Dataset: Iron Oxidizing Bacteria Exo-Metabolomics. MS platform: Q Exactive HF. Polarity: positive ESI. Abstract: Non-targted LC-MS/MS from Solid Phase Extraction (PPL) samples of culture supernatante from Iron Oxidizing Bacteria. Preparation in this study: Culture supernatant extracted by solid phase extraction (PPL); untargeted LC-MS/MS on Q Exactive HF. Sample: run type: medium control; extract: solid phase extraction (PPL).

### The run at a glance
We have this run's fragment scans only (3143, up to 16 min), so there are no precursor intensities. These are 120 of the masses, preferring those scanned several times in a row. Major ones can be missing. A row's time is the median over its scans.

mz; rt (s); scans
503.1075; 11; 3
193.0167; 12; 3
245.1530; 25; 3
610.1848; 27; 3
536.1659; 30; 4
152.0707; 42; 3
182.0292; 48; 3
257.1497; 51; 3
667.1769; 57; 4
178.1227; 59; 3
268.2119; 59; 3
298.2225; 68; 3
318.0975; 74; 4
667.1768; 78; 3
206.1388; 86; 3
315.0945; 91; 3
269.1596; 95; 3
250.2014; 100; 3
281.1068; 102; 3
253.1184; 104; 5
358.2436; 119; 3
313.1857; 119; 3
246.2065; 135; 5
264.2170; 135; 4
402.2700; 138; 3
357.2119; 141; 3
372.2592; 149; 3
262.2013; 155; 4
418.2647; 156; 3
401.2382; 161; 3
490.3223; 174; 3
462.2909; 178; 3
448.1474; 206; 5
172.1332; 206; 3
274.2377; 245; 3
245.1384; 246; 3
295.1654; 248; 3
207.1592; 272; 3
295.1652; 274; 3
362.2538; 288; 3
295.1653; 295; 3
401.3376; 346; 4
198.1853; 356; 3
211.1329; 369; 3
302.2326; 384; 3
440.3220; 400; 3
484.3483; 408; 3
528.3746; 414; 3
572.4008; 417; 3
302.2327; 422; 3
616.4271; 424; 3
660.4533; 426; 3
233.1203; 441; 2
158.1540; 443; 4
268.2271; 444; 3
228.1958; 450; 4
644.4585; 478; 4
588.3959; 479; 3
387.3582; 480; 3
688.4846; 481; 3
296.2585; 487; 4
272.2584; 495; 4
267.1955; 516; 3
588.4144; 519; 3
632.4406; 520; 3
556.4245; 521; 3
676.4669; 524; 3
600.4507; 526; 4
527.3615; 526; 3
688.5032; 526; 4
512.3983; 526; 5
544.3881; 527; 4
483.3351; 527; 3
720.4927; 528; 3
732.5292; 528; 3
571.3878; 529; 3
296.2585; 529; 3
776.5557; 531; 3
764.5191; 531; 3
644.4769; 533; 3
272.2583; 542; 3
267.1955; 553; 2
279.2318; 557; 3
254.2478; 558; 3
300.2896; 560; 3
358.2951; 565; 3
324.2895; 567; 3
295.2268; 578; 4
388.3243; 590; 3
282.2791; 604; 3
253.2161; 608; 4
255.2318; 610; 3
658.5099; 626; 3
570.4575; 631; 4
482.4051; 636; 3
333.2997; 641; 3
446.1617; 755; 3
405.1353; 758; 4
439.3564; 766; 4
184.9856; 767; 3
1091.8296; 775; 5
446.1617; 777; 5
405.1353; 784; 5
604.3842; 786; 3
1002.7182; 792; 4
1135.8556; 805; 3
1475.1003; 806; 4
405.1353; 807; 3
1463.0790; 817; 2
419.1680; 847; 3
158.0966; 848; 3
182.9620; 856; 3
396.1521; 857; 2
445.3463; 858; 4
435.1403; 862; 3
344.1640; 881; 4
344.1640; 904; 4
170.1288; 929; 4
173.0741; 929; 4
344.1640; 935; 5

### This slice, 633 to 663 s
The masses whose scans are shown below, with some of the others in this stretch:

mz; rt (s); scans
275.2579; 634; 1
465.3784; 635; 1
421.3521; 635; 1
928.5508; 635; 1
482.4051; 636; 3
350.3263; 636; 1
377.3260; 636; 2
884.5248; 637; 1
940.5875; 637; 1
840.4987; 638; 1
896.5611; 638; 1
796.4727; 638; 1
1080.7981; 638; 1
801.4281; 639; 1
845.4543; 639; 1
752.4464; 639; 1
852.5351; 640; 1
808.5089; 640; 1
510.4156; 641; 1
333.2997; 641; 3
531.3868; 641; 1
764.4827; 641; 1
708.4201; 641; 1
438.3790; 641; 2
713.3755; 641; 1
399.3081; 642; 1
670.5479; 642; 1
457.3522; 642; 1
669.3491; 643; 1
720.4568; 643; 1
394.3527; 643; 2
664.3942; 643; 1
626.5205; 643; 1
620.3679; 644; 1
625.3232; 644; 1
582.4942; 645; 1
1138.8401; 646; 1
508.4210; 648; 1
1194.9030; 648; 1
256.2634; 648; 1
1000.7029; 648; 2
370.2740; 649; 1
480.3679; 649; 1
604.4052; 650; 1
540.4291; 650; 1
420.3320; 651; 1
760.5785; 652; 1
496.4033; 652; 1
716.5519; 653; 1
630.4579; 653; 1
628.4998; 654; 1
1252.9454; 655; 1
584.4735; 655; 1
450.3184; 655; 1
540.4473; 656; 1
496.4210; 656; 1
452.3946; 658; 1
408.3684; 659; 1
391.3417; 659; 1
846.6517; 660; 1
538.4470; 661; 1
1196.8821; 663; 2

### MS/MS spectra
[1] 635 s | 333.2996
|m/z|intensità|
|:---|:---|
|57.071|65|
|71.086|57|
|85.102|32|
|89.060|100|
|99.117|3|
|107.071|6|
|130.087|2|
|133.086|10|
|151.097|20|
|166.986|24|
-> Tentatively 2-[2-(2-tridecoxyethoxy)ethoxy]ethanol, CCCCCCCCCCCCCOCCOCCOCCO or a related isomer (C19H40O4, [M+H]+).
Annotated peaks: 57.071: C4H9+; 71.086: C5H11+; 85.102: C6H13+; 107.071: C4H11O3+; 151.097: C6H15O4+

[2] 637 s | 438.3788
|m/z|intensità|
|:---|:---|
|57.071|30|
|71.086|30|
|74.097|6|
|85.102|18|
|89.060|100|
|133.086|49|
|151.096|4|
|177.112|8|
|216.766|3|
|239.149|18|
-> C23H52NO6+; most likely C23H48O6 as [M+NH4]+. No structure assigned. Likely class: Organooxygen compounds.
Annotated peaks: 57.071: C4H9+; 71.086: C5H11+; 85.102: C6H13+; 239.149: C10H23O6+

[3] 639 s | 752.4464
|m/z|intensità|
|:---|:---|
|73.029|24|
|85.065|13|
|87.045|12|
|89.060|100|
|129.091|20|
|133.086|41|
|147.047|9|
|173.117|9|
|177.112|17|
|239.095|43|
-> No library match. Formula: undetermined. By mass alone: 173.117 C9H17O3+, 133.086 C6H13O3+, 129.091 C7H13O2+, 89.060 C4H9O2+, 87.045 C4H7O2+, 85.065 C5H9O+, 73.029 C3H5O2+.

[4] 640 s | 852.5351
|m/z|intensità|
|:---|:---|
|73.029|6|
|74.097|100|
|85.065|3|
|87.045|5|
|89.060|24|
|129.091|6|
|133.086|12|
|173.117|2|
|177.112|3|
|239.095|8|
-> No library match. Formula: undetermined. By mass alone: 133.086 C6H13O3+, 129.091 C7H13O2+, 89.060 C4H9O2+, 74.097 C4H12N+, 73.029 C3H5O2+.

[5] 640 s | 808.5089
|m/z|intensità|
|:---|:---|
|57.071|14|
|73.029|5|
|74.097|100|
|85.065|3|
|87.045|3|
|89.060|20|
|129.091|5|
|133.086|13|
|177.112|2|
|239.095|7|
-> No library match. Formula: undetermined. By mass alone: 133.086 C6H13O3+, 89.060 C4H9O2+, 74.097 C4H12N+.

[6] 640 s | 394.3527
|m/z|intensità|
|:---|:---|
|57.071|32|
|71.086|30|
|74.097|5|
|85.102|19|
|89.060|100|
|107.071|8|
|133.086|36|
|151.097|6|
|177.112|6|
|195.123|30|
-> C21H48NO5+; most likely C21H44O5 as [M+NH4]+. No structure assigned.
Annotated peaks: 57.071: C4H9+; 71.086: C5H11+; 85.102: C6H13+; 107.071: C4H11O3+; 151.097: C6H15O4+; 195.123: C8H19O5+

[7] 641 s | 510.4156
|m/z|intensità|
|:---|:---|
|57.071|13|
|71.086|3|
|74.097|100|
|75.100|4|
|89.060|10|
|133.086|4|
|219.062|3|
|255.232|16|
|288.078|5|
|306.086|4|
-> Ion formula probably C30H56NO5+.
Annotated peaks: 57.071: C4H9+

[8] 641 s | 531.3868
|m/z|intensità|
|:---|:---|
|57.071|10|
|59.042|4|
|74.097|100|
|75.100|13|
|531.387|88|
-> Composition C27H56NaO8+; not identified further. This ion alone may not settle the call. Much of the strong signal is not assigned to this ion.

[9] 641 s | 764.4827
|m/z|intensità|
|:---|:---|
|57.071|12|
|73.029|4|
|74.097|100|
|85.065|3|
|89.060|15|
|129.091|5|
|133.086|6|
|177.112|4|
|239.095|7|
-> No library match. Formula: undetermined. By mass alone: 133.086 C6H13O3+, 129.091 C7H13O2+, 89.060 C4H9O2+, 74.097 C4H12N+.

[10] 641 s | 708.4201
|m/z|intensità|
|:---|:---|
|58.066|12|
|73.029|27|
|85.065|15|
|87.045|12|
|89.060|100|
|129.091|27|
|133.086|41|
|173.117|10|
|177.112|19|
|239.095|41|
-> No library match. Formula: undetermined. By mass alone: 173.117 C9H17O3+, 133.086 C6H13O3+, 129.091 C7H13O2+, 89.060 C4H9O2+, 87.045 C4H7O2+, 85.065 C5H9O+, 73.029 C3H5O2+.

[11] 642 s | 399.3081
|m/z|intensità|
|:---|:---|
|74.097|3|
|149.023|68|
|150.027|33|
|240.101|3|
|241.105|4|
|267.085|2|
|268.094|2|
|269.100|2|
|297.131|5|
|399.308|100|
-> Comes out with scan 6, and together they fit one molecule, C21H44O5, as [M+NH4]+ there and [M+Na]+ here. So this ion is probably C21H44NaO5+.

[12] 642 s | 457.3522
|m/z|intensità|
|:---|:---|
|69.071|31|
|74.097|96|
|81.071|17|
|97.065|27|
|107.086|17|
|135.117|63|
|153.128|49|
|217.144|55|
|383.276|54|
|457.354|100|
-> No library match. Formula: undetermined. By mass alone: 153.128 C10H17O+, 135.117 C10H15+, 107.086 C8H11+, 97.065 C6H9O+, 81.071 C6H9+, 74.097 C4H12N+, 69.071 C5H9+.

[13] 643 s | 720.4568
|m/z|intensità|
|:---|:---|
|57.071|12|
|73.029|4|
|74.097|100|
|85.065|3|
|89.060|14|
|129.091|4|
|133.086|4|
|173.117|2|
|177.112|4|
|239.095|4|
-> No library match. Formula: undetermined. By mass alone: 89.060 C4H9O2+, 74.097 C4H12N+.

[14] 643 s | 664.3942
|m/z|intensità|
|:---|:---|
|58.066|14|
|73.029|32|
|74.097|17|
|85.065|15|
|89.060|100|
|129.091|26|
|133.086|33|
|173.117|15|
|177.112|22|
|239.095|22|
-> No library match. Formula: undetermined. By mass alone: 173.117 C9H17O3+, 133.086 C6H13O3+, 129.091 C7H13O2+, 89.060 C4H9O2+, 85.065 C5H9O+, 74.097 C4H12N+, 73.029 C3H5O2+.

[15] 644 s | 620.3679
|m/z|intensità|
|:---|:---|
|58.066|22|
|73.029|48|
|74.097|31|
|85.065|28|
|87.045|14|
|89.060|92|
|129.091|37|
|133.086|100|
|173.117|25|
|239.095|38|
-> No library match. Formula: undetermined. By mass alone: 133.086 C6H13O3+, 129.091 C7H13O2+, 89.060 C4H9O2+, 87.045 C4H7O2+, 85.065 C5H9O+, 74.097 C4H12N+, 73.029 C3H5O2+.

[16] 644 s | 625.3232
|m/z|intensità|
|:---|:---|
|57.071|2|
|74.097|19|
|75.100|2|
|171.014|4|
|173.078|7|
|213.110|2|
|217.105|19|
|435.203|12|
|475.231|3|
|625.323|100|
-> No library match. Formula: undetermined. By mass alone: 74.097 C4H12N+, 57.071 C4H9+.

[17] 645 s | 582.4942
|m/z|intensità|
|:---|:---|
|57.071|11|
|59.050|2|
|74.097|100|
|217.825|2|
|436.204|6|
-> Ion formula probably C31H68NO8+.
Annotated peaks: 57.071: C4H9+

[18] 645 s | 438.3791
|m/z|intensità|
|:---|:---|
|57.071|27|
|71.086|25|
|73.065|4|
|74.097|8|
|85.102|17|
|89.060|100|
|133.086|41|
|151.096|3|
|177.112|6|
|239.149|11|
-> C23H52NO6+; most likely C23H48O6 as [M+NH4]+. No structure assigned. Likely class: Organooxygen compounds.
Annotated peaks: 57.071: C4H9+; 71.086: C5H11+; 85.102: C6H13+; 239.149: C10H23O6+

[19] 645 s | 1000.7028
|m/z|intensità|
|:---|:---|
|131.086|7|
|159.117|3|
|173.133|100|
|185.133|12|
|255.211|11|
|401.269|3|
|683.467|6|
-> Ion formula probably C65H94NO7+.
Annotated peaks: 131.086: C10H11+; 173.133: C13H17+; 185.133: C14H17+; 255.211: C19H27+

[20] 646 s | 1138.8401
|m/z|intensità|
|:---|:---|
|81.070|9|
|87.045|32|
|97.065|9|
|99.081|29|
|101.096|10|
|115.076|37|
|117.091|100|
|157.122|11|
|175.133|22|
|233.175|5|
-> Tentatively CC(O)COC(C)COC(C)COC(C)COC(C)COC(C)COC(C)COC(C)COC(C)COC(C)COC(C)COC(C)COC(C)COC(C)COC(C)COC(C)COC(C)COC(C)COC(C)CO (C57H116O20, [M+NH4]+).
Structure candidates for C57H116O20 [M+NH4]+, most likely first: CC(O)COC(C)COC(C)COC(C)COC(C)COC(C)COC(C)COC(C)COC(C)COC(C)COC(C)COC(C)COC(C)COC(C)COC(C)COC(C)COC(C)COC(C)COC(C)CO (0.61); not listed (0.39)
Annotated peaks: 81.070: C6H9+; 87.045: C4H7O2+; 97.065: C6H9O+; 99.081: C6H11O+; 101.096: C6H13O+; 115.076: C6H11O2+; 117.091: C6H13O2+; 157.122: C9H17O2+; 175.133: C9H19O3+; 233.175: C12H25O4+

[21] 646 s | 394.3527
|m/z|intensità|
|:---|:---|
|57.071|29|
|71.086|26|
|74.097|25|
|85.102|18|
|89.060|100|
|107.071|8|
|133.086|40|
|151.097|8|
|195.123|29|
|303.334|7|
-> Composition C21H48NO5+; not identified further.
Annotated peaks: 57.071: C4H9+; 71.086: C5H11+; 85.102: C6H13+; 107.071: C4H11O3+; 151.097: C6H15O4+; 195.123: C8H19O5+

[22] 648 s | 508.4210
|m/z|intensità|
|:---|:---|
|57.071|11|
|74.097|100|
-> Ion formula probably C27H58NO7+. This ion alone may not settle the call.
Annotated peaks: 57.071: C4H9+; 74.097: C4H12N+

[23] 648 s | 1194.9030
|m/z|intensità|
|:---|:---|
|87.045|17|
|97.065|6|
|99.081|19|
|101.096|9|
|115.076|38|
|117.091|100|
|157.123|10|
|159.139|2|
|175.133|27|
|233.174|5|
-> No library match. Formula: undetermined. By mass alone: 157.123 C9H17O2+, 117.091 C6H13O2+, 115.076 C6H11O2+, 101.096 C6H13O+, 99.081 C6H11O+, 97.065 C6H9O+, 87.045 C4H7O2+.

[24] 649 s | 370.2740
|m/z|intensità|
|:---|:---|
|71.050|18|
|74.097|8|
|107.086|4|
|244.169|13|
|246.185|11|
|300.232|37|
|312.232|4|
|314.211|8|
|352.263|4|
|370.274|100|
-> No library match. Formula: undetermined. By mass alone: 107.086 C8H11+, 74.097 C4H12N+, 71.050 C4H7O+.

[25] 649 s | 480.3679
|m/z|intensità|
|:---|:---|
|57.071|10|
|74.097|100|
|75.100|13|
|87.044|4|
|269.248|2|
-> Ion formula probably C28H50NO5+.
Annotated peaks: 57.071: C4H9+; 74.097: C4H12N+

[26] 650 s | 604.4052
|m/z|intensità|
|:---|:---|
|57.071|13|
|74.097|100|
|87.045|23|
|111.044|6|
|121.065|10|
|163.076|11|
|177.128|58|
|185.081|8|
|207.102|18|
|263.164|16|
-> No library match. Candidate ion formulas, none certain: C31H58NO10+, score 0.73. Assuming C31H58NO10+: assigned product ions: 263.164 C16H23O3+, 207.102 C12H15O3+, 185.081 C9H13O4+, 177.128 C12H17O+, 163.076 C10H11O2+, 121.065 C8H9O+, 111.044 C6H7O2+, 87.045 C4H7O2+, 57.071 C4H9+.

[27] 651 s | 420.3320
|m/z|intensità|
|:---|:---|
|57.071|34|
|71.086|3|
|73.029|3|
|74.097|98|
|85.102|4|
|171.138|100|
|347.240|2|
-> Composition C22H46NO6+; not identified further.
Annotated peaks: 57.071: C4H9+; 171.138: C10H19O2+

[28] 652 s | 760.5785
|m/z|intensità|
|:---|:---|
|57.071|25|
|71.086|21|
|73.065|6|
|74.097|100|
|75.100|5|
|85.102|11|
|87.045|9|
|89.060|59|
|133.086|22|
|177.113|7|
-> Composition C38H82NO13+; not identified further.
Annotated peaks: 57.071: C4H9+; 71.086: C5H11+; 73.065: C4H9O+; 85.102: C6H13+; 87.045: C4H7O2+; 89.060: C4H9O2+; 133.086: C6H13O3+; 177.113: C8H17O4+

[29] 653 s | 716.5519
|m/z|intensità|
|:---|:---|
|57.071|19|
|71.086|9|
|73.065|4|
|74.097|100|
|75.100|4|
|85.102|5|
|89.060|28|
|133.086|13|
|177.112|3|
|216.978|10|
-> Ion formula probably C36H78NO12+. The call may need more than this one scan.
Annotated peaks: 57.071: C4H9+; 71.086: C5H11+; 73.065: C4H9O+; 85.102: C6H13+; 89.060: C4H9O2+; 133.086: C6H13O3+

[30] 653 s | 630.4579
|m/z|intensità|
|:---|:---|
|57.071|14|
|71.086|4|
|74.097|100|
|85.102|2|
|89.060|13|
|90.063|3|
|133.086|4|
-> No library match. Candidate ion formulas, none certain: C34H64NO9+, score 0.80. Assuming C34H64NO9+: fragment formulas: 71.086 C5H11+, 57.071 C4H9+.

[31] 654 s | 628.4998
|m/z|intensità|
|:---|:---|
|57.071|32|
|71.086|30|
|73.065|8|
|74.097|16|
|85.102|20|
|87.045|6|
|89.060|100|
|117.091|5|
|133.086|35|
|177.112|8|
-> C32H70NO10+; most likely C32H66O10 as [M+NH4]+. No structure assigned. Likely class: Organooxygen compounds.
Structure candidates for C32H66O10 [M+NH4]+, most likely first: CCCCCCCCCCCCCCOCCOCCOCCOCCOCCOCCOCCOCCOCCO (0.50); not listed (0.50)
Annotated peaks: 57.071: C4H9+; 71.086: C5H11+; 73.065: C4H9O+; 85.102: C6H13+; 87.045: C4H7O2+; 89.060: C4H9O2+; 117.091: C6H13O2+; 133.086: C6H13O3+; 177.112: C8H17O4+

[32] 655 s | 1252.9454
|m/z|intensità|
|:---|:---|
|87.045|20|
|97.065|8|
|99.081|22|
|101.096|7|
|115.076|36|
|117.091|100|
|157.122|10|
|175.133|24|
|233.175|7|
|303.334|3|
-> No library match. Formula: undetermined. By mass alone: 157.122 C9H17O2+, 117.091 C6H13O2+, 115.076 C6H11O2+, 101.096 C6H13O+, 99.081 C6H11O+, 97.065 C6H9O+, 87.045 C4H7O2+.

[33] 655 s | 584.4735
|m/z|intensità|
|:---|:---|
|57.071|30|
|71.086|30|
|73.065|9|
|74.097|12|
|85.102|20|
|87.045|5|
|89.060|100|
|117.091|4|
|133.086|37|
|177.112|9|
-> Tentatively CCCCCCCCCCCCCCOCCOCCOCCOCCOCCOCCOCCOCCO or a related isomer (C30H62O9, [M+NH4]+).
Annotated peaks: 57.071: C4H9+; 71.086: C5H11+; 73.065: C4H9O+; 85.102: C6H13+; 87.045: C4H7O2+; 89.060: C4H9O2+; 133.086: C6H13O3+; 177.112: C8H17O4+

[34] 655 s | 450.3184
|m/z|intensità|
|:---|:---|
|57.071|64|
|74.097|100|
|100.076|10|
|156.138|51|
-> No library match. Formula: undetermined. By mass alone: 156.138 C9H18NO+, 100.076 C5H10NO+, 74.097 C4H12N+.

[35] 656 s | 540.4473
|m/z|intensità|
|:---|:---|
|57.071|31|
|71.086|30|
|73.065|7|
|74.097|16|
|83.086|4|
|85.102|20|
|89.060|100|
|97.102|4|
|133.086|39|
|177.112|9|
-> C28H62NO8+; most likely C28H58O8 as [M+NH4]+. No structure assigned. Likely class: Organooxygen compounds.
Structure candidates for C28H58O8 [M+NH4]+, most likely first: CCCCCCCCCCCCCCOCCOCCOCCOCCOCCOCCOCCO (0.48); not listed (0.52)
Annotated peaks: 57.071: C4H9+; 71.086: C5H11+; 73.065: C4H9O+; 83.086: C6H11+; 85.102: C6H13+

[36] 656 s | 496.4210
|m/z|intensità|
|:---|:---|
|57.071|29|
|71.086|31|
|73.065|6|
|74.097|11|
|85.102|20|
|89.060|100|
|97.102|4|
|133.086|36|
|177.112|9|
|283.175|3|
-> Tentatively 3,6,9,12,15,18-Hexaoxadotriacontan-1-ol, CCCCCCCCCCCCCCOCCOCCOCCOCCOCCOCCO or a related isomer (C26H54O7, [M+NH4]+). Likely class: Organooxygen compounds.
Annotated peaks: 57.071: C4H9+; 71.086: C5H11+; 73.065: C4H9O+; 85.102: C6H13+; 97.102: C7H13+

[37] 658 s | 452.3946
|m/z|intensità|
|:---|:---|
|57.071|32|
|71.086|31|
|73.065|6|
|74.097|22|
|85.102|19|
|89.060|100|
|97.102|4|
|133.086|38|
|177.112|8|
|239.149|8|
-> Composition C24H54NO6+; not identified further.
Annotated peaks: 57.071: C4H9+; 71.086: C5H11+; 73.065: C4H9O+; 85.102: C6H13+; 97.102: C7H13+; 239.149: C10H23O6+

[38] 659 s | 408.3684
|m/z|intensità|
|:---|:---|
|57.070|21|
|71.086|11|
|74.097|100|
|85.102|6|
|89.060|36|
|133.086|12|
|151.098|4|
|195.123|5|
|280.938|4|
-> Composition C22H50NO5+; not identified further.
Annotated peaks: 57.070: C4H9+; 71.086: C5H11+; 85.102: C6H13+; 151.098: C6H15O4+; 195.123: C8H19O5+

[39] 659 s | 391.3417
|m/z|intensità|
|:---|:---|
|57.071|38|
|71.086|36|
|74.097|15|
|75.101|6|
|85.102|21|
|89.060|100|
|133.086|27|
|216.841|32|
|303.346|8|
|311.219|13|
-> Tentatively 2-[2-[2-(2-tetradecoxyethoxy)ethoxy]ethoxy]ethanol, CCCCCCCCCCCCCCOCCOCCOCCOCCO or a related isomer (C22H46O5, [M+H]+). Likely class: Organooxygen compounds.
Annotated peaks: 57.071: C4H9+; 71.086: C5H11+; 85.102: C6H13+

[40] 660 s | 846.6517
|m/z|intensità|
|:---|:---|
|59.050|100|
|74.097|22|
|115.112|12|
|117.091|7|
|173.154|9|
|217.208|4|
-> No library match. Formula: undetermined. By mass alone: 173.154 C10H21O2+, 117.091 C6H13O2+, 115.112 C7H15O+, 74.097 C4H12N+, 59.050 C3H7O+.

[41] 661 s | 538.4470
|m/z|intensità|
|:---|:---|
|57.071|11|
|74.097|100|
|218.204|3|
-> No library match. Candidate ion formulas, none certain: C32H60NO5+, score 0.61. Assuming C32H60NO5+: assigned ions: 74.097 C4H12N+, 57.071 C4H9+.

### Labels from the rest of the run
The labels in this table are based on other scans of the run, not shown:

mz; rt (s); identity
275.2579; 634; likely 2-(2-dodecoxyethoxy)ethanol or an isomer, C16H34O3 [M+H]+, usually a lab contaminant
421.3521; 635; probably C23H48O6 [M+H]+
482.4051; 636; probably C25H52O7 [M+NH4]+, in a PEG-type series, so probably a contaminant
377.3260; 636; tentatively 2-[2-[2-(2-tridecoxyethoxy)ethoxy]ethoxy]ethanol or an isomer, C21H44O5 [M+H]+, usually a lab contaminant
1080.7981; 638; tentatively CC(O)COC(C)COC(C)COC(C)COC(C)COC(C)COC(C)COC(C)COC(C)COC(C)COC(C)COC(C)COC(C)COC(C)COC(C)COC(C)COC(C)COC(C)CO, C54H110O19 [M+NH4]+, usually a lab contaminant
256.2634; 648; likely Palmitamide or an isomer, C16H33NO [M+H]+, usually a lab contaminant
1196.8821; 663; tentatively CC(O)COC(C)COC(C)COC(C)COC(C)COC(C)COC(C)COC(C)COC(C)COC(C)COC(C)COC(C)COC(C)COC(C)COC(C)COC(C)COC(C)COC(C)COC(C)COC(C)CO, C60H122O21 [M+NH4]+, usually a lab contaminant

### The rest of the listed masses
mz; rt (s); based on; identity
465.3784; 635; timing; probably [M+H]+ of the molecule that gives 482.4051 (C25H52O7), in a PEG-type series, so probably a contaminant
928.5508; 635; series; probably a PEG-type polymer or detergent, one of a series 44.026 Da apart in neutral mass
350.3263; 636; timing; probably [M+NH4]+ of the molecule that gives 333.2997 (tentatively 2-[2-(2-tridecoxyethoxy)ethoxy]ethanol or an isomer), usually a lab contaminant
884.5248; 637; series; probably a PEG-type polymer or detergent, one of a series 44.026 Da apart in neutral mass
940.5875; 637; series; probably a PEG-type polymer or detergent, one of a series 44.026 Da apart in neutral mass
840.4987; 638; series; probably a PEG-type polymer or detergent, one of a series 44.026 Da apart in neutral mass
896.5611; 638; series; probably a PEG-type polymer or detergent, one of a series 44.026 Da apart in neutral mass
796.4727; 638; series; probably a PEG-type polymer or detergent, one of a series 44.026 Da apart in neutral mass
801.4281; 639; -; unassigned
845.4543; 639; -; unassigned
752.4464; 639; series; probably a PEG-type polymer or detergent, one of a series 44.026 Da apart in neutral mass
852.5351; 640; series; probably a PEG-type polymer or detergent, one of a series 44.026 Da apart in neutral mass
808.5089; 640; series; probably a PEG-type polymer or detergent, one of a series 44.026 Da apart in neutral mass
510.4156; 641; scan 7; tentatively C30H56NO5+
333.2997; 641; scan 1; tentatively 2-[2-(2-tridecoxyethoxy)ethoxy]ethanol or an isomer, C19H40O4 [M+H]+, usually a lab contaminant
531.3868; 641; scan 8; probably C27H56NaO8+ (the spectrum may be mixed)
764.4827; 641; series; probably a PEG-type polymer or detergent, one of a series 44.026 Da apart in neutral mass
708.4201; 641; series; probably a PEG-type polymer or detergent, one of a series 44.026 Da apart in neutral mass
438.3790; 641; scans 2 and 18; probably C23H48O6 [M+NH4]+, in a PEG-type series, so probably a contaminant
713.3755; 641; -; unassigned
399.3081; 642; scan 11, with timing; probably [M+Na]+ of the molecule that gives 394.3527 (C21H44O5), in a PEG-type series, so probably a contaminant
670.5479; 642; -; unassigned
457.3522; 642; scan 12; unassigned
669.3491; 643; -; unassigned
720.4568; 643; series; probably a PEG-type polymer or detergent, one of a series 44.026 Da apart in neutral mass
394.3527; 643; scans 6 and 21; probably C21H44O5 [M+NH4]+, in a PEG-type series, so probably a contaminant
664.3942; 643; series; probably a PEG-type polymer or detergent, one of a series 44.026 Da apart in neutral mass
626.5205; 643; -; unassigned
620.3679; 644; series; probably a PEG-type polymer or detergent, one of a series 44.026 Da apart in neutral mass
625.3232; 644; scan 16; unassigned
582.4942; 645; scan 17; tentatively C31H68NO8+
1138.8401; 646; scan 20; tentatively CC(O)COC(C)COC(C)COC(C)COC(C)COC(C)COC(C)COC(C)COC(C)COC(C)COC(C)COC(C)COC(C)COC(C)COC(C)COC(C)COC(C)COC(C)COC(C)CO, C57H116O20 [M+NH4]+, usually a lab contaminant
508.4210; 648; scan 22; tentatively C27H58NO7+
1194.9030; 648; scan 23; unassigned
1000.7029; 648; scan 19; tentatively C65H94NO7+
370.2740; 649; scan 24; unassigned
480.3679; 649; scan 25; tentatively C28H50NO5+
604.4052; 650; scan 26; unassigned
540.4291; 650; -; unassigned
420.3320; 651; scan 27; C22H46NO6+
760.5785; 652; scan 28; C38H82NO13+
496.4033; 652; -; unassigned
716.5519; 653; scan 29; tentatively C36H78NO12+
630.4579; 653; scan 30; unassigned
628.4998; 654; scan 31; probably C32H66O10 [M+NH4]+, in a PEG-type series, so probably a contaminant
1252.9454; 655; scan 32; unassigned
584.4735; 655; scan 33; tentatively CCCCCCCCCCCCCCOCCOCCOCCOCCOCCOCCOCCOCCO or an isomer, C30H62O9 [M+NH4]+, usually a lab contaminant
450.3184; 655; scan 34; unassigned
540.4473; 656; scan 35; probably C28H58O8 [M+NH4]+, in a PEG-type series, so probably a contaminant
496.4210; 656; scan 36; tentatively 3,6,9,12,15,18-Hexaoxadotriacontan-1-ol or an isomer, C26H54O7 [M+NH4]+, usually a lab contaminant
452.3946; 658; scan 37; C24H54NO6+, in a PEG-type series, so probably a contaminant
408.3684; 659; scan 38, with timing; probably [M+NH4]+ of the molecule that gives 391.3417 (C22H46O5), usually a lab contaminant
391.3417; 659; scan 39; tentatively 2-[2-[2-(2-tetradecoxyethoxy)ethoxy]ethoxy]ethanol or an isomer, C22H46O5 [M+H]+, usually a lab contaminant
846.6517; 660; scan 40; unassigned
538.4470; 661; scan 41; unassigned

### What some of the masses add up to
- At 636 s, 2 masses probably come from one molecule, C25H52O7, in a PEG-type series, so probably a contaminant: 482.4051 [M+NH4]+ and 465.3784 [M+H]+.
- At 641 s, 2 masses probably come from one molecule, tentatively 2-[2-(2-tridecoxyethoxy)ethoxy]ethanol or an isomer (C19H40O4), usually a lab contaminant: 333.2997 [M+H]+ and 350.3263 [M+NH4]+.
- At 643 s, 2 masses probably come from one molecule, C21H44O5, in a PEG-type series, so probably a contaminant: 394.3527 [M+NH4]+ and 399.3081 [M+Na]+.
- At 659 s, 2 masses probably come from one molecule, tentatively 2-[2-[2-(2-tetradecoxyethoxy)ethoxy]ethoxy]ethanol or an isomer (C22H46O5), usually a lab contaminant: 391.3417 [M+H]+ and 408.3684 [M+NH4]+.